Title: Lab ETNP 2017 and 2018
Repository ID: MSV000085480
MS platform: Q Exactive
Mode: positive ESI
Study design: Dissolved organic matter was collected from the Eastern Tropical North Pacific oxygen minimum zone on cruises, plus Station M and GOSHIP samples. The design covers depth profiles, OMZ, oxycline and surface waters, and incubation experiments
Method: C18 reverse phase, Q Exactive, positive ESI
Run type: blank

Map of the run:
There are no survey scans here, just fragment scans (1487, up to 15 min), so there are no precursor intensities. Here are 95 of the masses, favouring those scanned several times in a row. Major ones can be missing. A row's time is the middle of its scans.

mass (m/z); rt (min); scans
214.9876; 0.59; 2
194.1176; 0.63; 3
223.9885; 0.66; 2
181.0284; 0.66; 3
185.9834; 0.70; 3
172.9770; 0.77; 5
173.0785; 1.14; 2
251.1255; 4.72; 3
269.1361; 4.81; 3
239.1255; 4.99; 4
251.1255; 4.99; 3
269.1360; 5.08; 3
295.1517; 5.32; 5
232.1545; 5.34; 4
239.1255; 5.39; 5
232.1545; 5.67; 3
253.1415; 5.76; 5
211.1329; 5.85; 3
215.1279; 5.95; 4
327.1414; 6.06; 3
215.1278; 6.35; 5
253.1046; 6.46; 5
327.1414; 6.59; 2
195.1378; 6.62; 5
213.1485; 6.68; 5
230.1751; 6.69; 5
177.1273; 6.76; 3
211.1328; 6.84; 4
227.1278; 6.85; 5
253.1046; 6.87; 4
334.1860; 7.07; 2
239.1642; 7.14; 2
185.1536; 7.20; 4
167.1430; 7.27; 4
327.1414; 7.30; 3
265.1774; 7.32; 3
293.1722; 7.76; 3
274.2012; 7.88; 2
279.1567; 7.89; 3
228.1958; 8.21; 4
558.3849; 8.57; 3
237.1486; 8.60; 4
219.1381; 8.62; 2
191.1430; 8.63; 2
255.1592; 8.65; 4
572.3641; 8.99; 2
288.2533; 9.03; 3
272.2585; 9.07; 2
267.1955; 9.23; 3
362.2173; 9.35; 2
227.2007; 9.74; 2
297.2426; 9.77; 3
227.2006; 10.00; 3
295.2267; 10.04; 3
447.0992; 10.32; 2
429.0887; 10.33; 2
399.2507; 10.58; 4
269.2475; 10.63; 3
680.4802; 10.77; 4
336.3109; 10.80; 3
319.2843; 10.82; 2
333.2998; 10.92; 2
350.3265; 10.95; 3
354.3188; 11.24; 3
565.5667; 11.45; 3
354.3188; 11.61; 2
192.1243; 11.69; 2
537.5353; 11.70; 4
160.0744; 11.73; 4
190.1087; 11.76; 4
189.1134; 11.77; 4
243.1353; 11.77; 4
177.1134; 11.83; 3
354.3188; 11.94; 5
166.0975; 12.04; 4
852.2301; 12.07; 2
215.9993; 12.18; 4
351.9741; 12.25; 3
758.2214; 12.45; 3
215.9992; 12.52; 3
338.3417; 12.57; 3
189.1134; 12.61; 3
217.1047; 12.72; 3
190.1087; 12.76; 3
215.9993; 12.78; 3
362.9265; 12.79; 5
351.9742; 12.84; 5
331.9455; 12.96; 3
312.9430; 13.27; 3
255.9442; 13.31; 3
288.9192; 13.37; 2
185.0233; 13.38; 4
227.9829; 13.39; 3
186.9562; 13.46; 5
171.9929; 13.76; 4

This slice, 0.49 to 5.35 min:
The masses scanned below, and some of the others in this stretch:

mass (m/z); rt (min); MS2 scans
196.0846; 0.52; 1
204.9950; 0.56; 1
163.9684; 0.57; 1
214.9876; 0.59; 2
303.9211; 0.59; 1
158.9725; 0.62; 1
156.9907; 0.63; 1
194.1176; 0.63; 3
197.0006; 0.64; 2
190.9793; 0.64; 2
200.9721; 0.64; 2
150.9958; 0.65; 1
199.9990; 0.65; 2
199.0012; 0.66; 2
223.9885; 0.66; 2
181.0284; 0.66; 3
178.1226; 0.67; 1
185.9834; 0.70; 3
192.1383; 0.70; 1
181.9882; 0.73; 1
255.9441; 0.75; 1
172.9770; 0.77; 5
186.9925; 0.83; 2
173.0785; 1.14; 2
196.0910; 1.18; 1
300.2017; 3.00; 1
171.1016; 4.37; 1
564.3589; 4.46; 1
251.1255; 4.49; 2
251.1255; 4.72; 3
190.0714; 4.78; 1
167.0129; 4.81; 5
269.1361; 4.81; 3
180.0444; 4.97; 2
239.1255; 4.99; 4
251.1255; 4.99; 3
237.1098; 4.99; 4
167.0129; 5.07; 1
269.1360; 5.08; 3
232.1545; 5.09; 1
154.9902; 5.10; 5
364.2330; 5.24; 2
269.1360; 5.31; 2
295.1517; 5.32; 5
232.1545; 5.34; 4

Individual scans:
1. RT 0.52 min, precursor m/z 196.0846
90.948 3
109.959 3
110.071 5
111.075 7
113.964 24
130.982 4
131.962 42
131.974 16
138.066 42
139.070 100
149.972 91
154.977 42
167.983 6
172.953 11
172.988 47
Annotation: Fragments with one fitting formula: 138.066 C6H8N3O+, 110.071 C5H8N3+. Formula: undetermined. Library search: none.

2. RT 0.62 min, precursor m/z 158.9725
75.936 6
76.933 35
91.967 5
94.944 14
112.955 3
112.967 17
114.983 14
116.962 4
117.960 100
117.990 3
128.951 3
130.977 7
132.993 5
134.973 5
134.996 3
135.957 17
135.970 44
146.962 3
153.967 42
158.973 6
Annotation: Reads as inorganic or metal-containing ion.

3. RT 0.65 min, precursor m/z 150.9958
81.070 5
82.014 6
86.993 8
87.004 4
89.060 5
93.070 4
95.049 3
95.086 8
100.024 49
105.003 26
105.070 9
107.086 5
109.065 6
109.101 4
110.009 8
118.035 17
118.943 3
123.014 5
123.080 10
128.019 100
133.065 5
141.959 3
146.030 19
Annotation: Formula: undetermined. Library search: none.

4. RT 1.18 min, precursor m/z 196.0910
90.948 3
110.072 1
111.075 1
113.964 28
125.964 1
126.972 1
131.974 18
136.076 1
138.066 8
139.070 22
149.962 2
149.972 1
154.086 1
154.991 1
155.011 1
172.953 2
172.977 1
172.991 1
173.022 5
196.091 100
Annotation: Probably not a sample metabolite as such: iron adduct ion, FeC10H20+.

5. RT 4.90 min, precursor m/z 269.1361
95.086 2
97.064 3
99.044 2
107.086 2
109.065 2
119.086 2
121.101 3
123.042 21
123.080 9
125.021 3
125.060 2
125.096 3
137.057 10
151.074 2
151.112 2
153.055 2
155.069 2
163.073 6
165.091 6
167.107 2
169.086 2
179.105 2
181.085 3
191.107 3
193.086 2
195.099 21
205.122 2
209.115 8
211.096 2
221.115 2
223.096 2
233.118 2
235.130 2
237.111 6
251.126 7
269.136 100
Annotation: Likely formula C12H22O5 ([M+Na]+, ion C12H22NaO5+).
Annotated peaks: 95.086 = C7H11+; 97.064 = C6H9O+; 99.044 = C5H7O2+; 107.086 = C8H11+; 109.065 = C7H9O+; 119.086 = C9H11+; 121.101 = C9H13+; 123.042 = C5H8NaO2+; 123.080 = C8H11O+; 125.021 = C4H6NaO3+; 125.060 = C7H9O2+; 125.096 = C8H13O+; 137.057 = C6H10NaO2+; 151.074 = C9H11O2+; 151.112 = C10H15O+; 155.069 = C6H12NaO3+; 163.073 = C8H12NaO2+; 165.091 = C10H13O2+; 167.107 = C10H15O2+; 169.086 = C9H13O3+; 179.105 = C9H16NaO2+ loss of C3H6O3; 191.107 = C12H15O2+; 195.099 = C9H16NaO3+ loss of C3H6O2; 209.115 = C10H18NaO3+ loss of C2H4O2; 221.115 = C11H18NaO3+ loss of CH4O2; 237.111 = C11H18NaO4+ loss of CH4O; 251.126 = C12H20NaO4+ loss of H2O; 269.136 = C12H22NaO5+ precursor

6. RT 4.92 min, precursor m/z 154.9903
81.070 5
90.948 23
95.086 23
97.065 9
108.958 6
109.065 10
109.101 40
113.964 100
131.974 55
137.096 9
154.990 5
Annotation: Probably not a sample metabolite as such: iron adduct ion, FeC4H7N2O+.

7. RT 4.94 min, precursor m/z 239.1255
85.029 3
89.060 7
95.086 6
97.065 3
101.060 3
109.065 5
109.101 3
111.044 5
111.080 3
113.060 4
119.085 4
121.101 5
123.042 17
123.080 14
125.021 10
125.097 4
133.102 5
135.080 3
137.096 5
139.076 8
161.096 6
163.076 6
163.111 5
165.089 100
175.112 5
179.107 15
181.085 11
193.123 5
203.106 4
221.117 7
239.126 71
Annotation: Likely formula C11H20O4 ([M+Na]+, ion C11H20NaO4+).
Annotated peaks: 89.060 = C4H9O2+; 95.086 = C7H11+; 109.065 = C7H9O+; 111.044 = C6H7O2+; 113.060 = C6H9O2+; 119.085 = C9H11+; 121.101 = C9H13+; 123.042 = C5H8NaO2+; 123.080 = C8H11O+; 125.021 = C4H6NaO3+; 125.097 = C8H13O+; 133.102 = C10H13+; 137.096 = C9H13O+; 139.076 = C8H11O2+; 161.096 = C11H13O+; 163.111 = C11H15O+; 165.089 = C8H14NaO2+ loss of C3H6O2; 179.107 = C11H15O2+; 239.126 = C11H20NaO4+ precursor

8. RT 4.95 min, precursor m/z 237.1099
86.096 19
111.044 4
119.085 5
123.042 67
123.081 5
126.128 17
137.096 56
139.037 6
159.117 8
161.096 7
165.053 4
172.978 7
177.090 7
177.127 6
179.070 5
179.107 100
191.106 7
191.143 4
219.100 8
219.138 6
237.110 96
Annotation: Fragments with one fitting formula: 137.096 C9H13O+, 123.081 C8H11O+, 86.096 C5H12N+. Often a marker: 86.096 (leucine or isoleucine immonium); isomers are possible. Formula: undetermined. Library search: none.

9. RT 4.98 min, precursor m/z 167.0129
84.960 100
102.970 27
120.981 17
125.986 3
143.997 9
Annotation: Reads as inorganic or metal-containing ion.

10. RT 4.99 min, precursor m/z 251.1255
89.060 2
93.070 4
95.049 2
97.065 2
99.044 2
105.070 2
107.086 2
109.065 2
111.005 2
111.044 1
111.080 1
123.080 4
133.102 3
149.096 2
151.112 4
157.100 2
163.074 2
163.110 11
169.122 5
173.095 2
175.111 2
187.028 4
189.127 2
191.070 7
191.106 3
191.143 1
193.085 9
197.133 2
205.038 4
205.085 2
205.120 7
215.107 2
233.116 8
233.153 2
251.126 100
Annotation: Ion formula probably C12H20NaO4+.
Annotated peaks: 89.060 = C4H9O2+; 93.070 = C7H9+; 95.049 = C6H7O+; 97.065 = C6H9O+; 99.044 = C5H7O2+; 105.070 = C8H9+; 107.086 = C8H11+; 109.065 = C7H9O+; 111.005 = C3H4NaO3+; 111.044 = C6H7O2+; 111.080 = C7H11O+; 123.080 = C8H11O+; 133.102 = C10H13+; 149.096 = C10H13O+; 151.112 = C10H15O+; 157.100 = C12H13+; 163.074 = C8H12NaO2+ loss of C4H8O2; 163.110 = C9H16NaO+ loss of C3H4O3; 169.122 = C10H17O2+ loss of C2H3NaO2; 173.095 = C12H13O+; 175.111 = C12H15O+; 191.106 = C12H15O2+; 205.120 = C11H18NaO2+ loss of CH2O2; 233.116 = C12H18NaO3+ loss of H2O; 251.126 = C12H20NaO4+ precursor

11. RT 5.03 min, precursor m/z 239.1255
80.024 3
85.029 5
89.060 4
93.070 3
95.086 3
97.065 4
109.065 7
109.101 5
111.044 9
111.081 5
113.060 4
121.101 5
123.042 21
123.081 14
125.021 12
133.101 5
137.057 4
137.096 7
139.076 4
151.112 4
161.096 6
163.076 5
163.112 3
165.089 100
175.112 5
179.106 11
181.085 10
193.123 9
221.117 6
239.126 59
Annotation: Likely formula C11H20O4 ([M+Na]+, ion C11H20NaO4+).
Annotated peaks: 85.029 = C4H5O2+; 89.060 = C4H9O2+; 97.065 = C6H9O+; 109.065 = C7H9O+; 109.101 = C8H13+; 111.044 = C6H7O2+; 111.081 = C7H11O+; 113.060 = C6H9O2+; 121.101 = C9H13+; 123.042 = C5H8NaO2+; 123.081 = C8H11O+; 125.021 = C4H6NaO3+; 133.101 = C10H13+; 137.096 = C9H13O+; 139.076 = C8H11O2+; 151.112 = C10H15O+; 161.096 = C11H13O+; 165.089 = C8H14NaO2+ loss of C3H6O2; 179.106 = C11H15O2+; 239.126 = C11H20NaO4+ precursor

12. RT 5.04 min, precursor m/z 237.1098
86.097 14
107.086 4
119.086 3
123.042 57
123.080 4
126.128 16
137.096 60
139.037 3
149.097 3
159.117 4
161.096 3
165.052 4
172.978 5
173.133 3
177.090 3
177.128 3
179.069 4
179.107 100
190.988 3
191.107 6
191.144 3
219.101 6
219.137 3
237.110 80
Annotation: Fragments with one fitting formula: 137.096 C9H13O+, 86.097 C5H12N+. Formula: undetermined. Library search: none.

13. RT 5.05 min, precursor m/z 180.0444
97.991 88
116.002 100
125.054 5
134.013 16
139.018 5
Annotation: Probably not a sample metabolite as such: calcium adduct ion, CaC6H10N3O+.

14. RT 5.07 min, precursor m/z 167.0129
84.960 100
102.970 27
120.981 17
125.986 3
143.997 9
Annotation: Reads as inorganic or metal-containing ion.

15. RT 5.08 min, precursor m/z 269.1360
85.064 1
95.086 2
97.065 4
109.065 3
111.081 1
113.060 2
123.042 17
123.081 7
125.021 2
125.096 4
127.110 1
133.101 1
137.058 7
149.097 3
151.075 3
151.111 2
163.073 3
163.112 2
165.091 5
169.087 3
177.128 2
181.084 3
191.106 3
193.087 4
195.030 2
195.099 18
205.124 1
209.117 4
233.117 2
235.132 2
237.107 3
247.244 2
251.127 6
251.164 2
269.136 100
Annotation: Likely formula C12H22O5 ([M+Na]+, ion C12H22NaO5+).
Annotated peaks: 85.064 = C5H9O+; 95.086 = C7H11+; 97.065 = C6H9O+; 109.065 = C7H9O+; 111.081 = C7H11O+; 113.060 = C6H9O2+; 123.042 = C5H8NaO2+; 123.081 = C8H11O+; 125.021 = C4H6NaO3+; 125.096 = C8H13O+; 133.101 = C10H13+; 137.058 = C6H10NaO2+; 149.097 = C10H13O+; 151.075 = C9H11O2+; 151.111 = C10H15O+; 163.073 = C8H12NaO2+; 163.112 = C11H15O+; 165.091 = C10H13O2+; 169.087 = C9H13O3+; 177.128 = C12H17O+; 181.084 = C8H14NaO3+ loss of C4H8O2; 191.106 = C12H15O2+; 195.099 = C9H16NaO3+ loss of C3H6O2; 209.117 = C12H17O3+; 269.136 = C12H22NaO5+ precursor

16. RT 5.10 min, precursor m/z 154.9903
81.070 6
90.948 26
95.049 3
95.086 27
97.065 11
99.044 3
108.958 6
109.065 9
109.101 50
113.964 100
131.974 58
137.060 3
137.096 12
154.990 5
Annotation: Probably not a sample metabolite as such: iron adduct ion, FeC4H7N2O+.

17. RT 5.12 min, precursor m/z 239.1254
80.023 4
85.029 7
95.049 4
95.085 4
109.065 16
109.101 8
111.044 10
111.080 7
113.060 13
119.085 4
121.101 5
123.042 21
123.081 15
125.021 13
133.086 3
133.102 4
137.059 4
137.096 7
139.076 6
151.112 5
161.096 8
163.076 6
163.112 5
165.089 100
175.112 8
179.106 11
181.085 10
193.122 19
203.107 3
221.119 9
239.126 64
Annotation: Likely formula C11H20O4 ([M+Na]+, ion C11H20NaO4+).
Annotated peaks: 85.029 = C4H5O2+; 109.065 = C7H9O+; 109.101 = C8H13+; 111.044 = C6H7O2+; 111.080 = C7H11O+; 113.060 = C6H9O2+; 119.085 = C9H11+; 121.101 = C9H13+; 123.042 = C5H8NaO2+; 123.081 = C8H11O+; 125.021 = C4H6NaO3+; 133.102 = C10H13+; 137.059 = C8H9O2+; 137.096 = C9H13O+; 139.076 = C8H11O2+; 151.112 = C10H15O+; 161.096 = C11H13O+; 163.112 = C11H15O+; 165.089 = C8H14NaO2+ loss of C3H6O2; 179.106 = C11H15O2+; 239.126 = C11H20NaO4+ precursor

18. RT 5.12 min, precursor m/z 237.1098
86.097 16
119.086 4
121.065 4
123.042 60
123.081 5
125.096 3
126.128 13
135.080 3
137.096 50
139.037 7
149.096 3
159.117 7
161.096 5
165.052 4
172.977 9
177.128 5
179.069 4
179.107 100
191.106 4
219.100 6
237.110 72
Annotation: Fragments with one fitting formula: 137.096 C9H13O+, 123.081 C8H11O+, 86.097 C5H12N+. Often a marker: 86.097 (leucine or isoleucine immonium); isomers are possible. Formula: undetermined. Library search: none.

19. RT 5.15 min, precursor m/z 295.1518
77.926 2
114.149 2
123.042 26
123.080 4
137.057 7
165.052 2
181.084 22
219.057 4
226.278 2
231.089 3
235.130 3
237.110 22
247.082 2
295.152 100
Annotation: Ion formula probably C14H24NaO5+.
Annotated peaks: 123.042 = C5H8NaO2+; 123.080 = C8H11O+; 137.057 = C6H10NaO2+; 165.052 = C7H10NaO3+; 181.084 = C8H14NaO3+; 235.130 = C12H20NaO3+ loss of C2H4O2; 237.110 = C11H18NaO4+ loss of C3H6O; 295.152 = C14H24NaO5+ precursor

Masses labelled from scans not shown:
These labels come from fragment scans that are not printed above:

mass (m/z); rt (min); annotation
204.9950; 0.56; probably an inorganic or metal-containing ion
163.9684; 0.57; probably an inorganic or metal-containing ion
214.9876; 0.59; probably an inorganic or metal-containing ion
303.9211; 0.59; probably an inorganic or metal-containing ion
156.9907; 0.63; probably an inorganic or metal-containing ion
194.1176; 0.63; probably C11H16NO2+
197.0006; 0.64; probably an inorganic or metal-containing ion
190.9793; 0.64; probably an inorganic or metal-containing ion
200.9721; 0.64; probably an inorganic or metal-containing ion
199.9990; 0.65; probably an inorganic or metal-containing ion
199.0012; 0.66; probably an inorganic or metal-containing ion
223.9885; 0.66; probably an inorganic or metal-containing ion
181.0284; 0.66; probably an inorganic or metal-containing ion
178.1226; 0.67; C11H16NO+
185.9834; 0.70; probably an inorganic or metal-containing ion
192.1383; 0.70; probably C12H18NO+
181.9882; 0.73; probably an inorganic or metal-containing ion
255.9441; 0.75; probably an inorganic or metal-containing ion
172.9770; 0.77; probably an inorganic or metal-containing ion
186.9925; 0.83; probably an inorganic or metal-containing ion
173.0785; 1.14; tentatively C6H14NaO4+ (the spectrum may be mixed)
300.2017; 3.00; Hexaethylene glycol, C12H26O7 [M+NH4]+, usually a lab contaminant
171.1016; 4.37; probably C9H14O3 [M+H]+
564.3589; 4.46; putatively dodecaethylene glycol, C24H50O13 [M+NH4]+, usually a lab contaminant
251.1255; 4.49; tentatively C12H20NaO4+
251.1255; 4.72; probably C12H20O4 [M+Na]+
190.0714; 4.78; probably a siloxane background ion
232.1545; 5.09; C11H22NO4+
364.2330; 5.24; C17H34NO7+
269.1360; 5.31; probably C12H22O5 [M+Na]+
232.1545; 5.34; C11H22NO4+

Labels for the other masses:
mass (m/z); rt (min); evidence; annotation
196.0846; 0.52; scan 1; unknown
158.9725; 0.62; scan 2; probably an inorganic or metal-containing ion
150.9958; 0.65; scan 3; unknown
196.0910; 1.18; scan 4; probably an iron adduct ion
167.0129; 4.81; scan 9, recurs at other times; probably an inorganic or metal-containing ion (perhaps background, or a peak's tail)
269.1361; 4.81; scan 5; probably C12H22O5 [M+Na]+
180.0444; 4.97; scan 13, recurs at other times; probably a calcium adduct ion (perhaps background, or a peak's tail)
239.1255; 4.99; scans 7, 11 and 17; probably C11H20O4 [M+Na]+
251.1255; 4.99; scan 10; tentatively C12H20NaO4+
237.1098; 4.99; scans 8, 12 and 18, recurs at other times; unknown (perhaps background, or a peak's tail)
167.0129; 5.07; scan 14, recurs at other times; probably an inorganic or metal-containing ion (perhaps background, or a peak's tail)
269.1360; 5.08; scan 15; probably C12H22O5 [M+Na]+
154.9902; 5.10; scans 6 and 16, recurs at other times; probably an iron adduct ion (perhaps background, or a peak's tail)
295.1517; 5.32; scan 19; tentatively C14H24NaO5+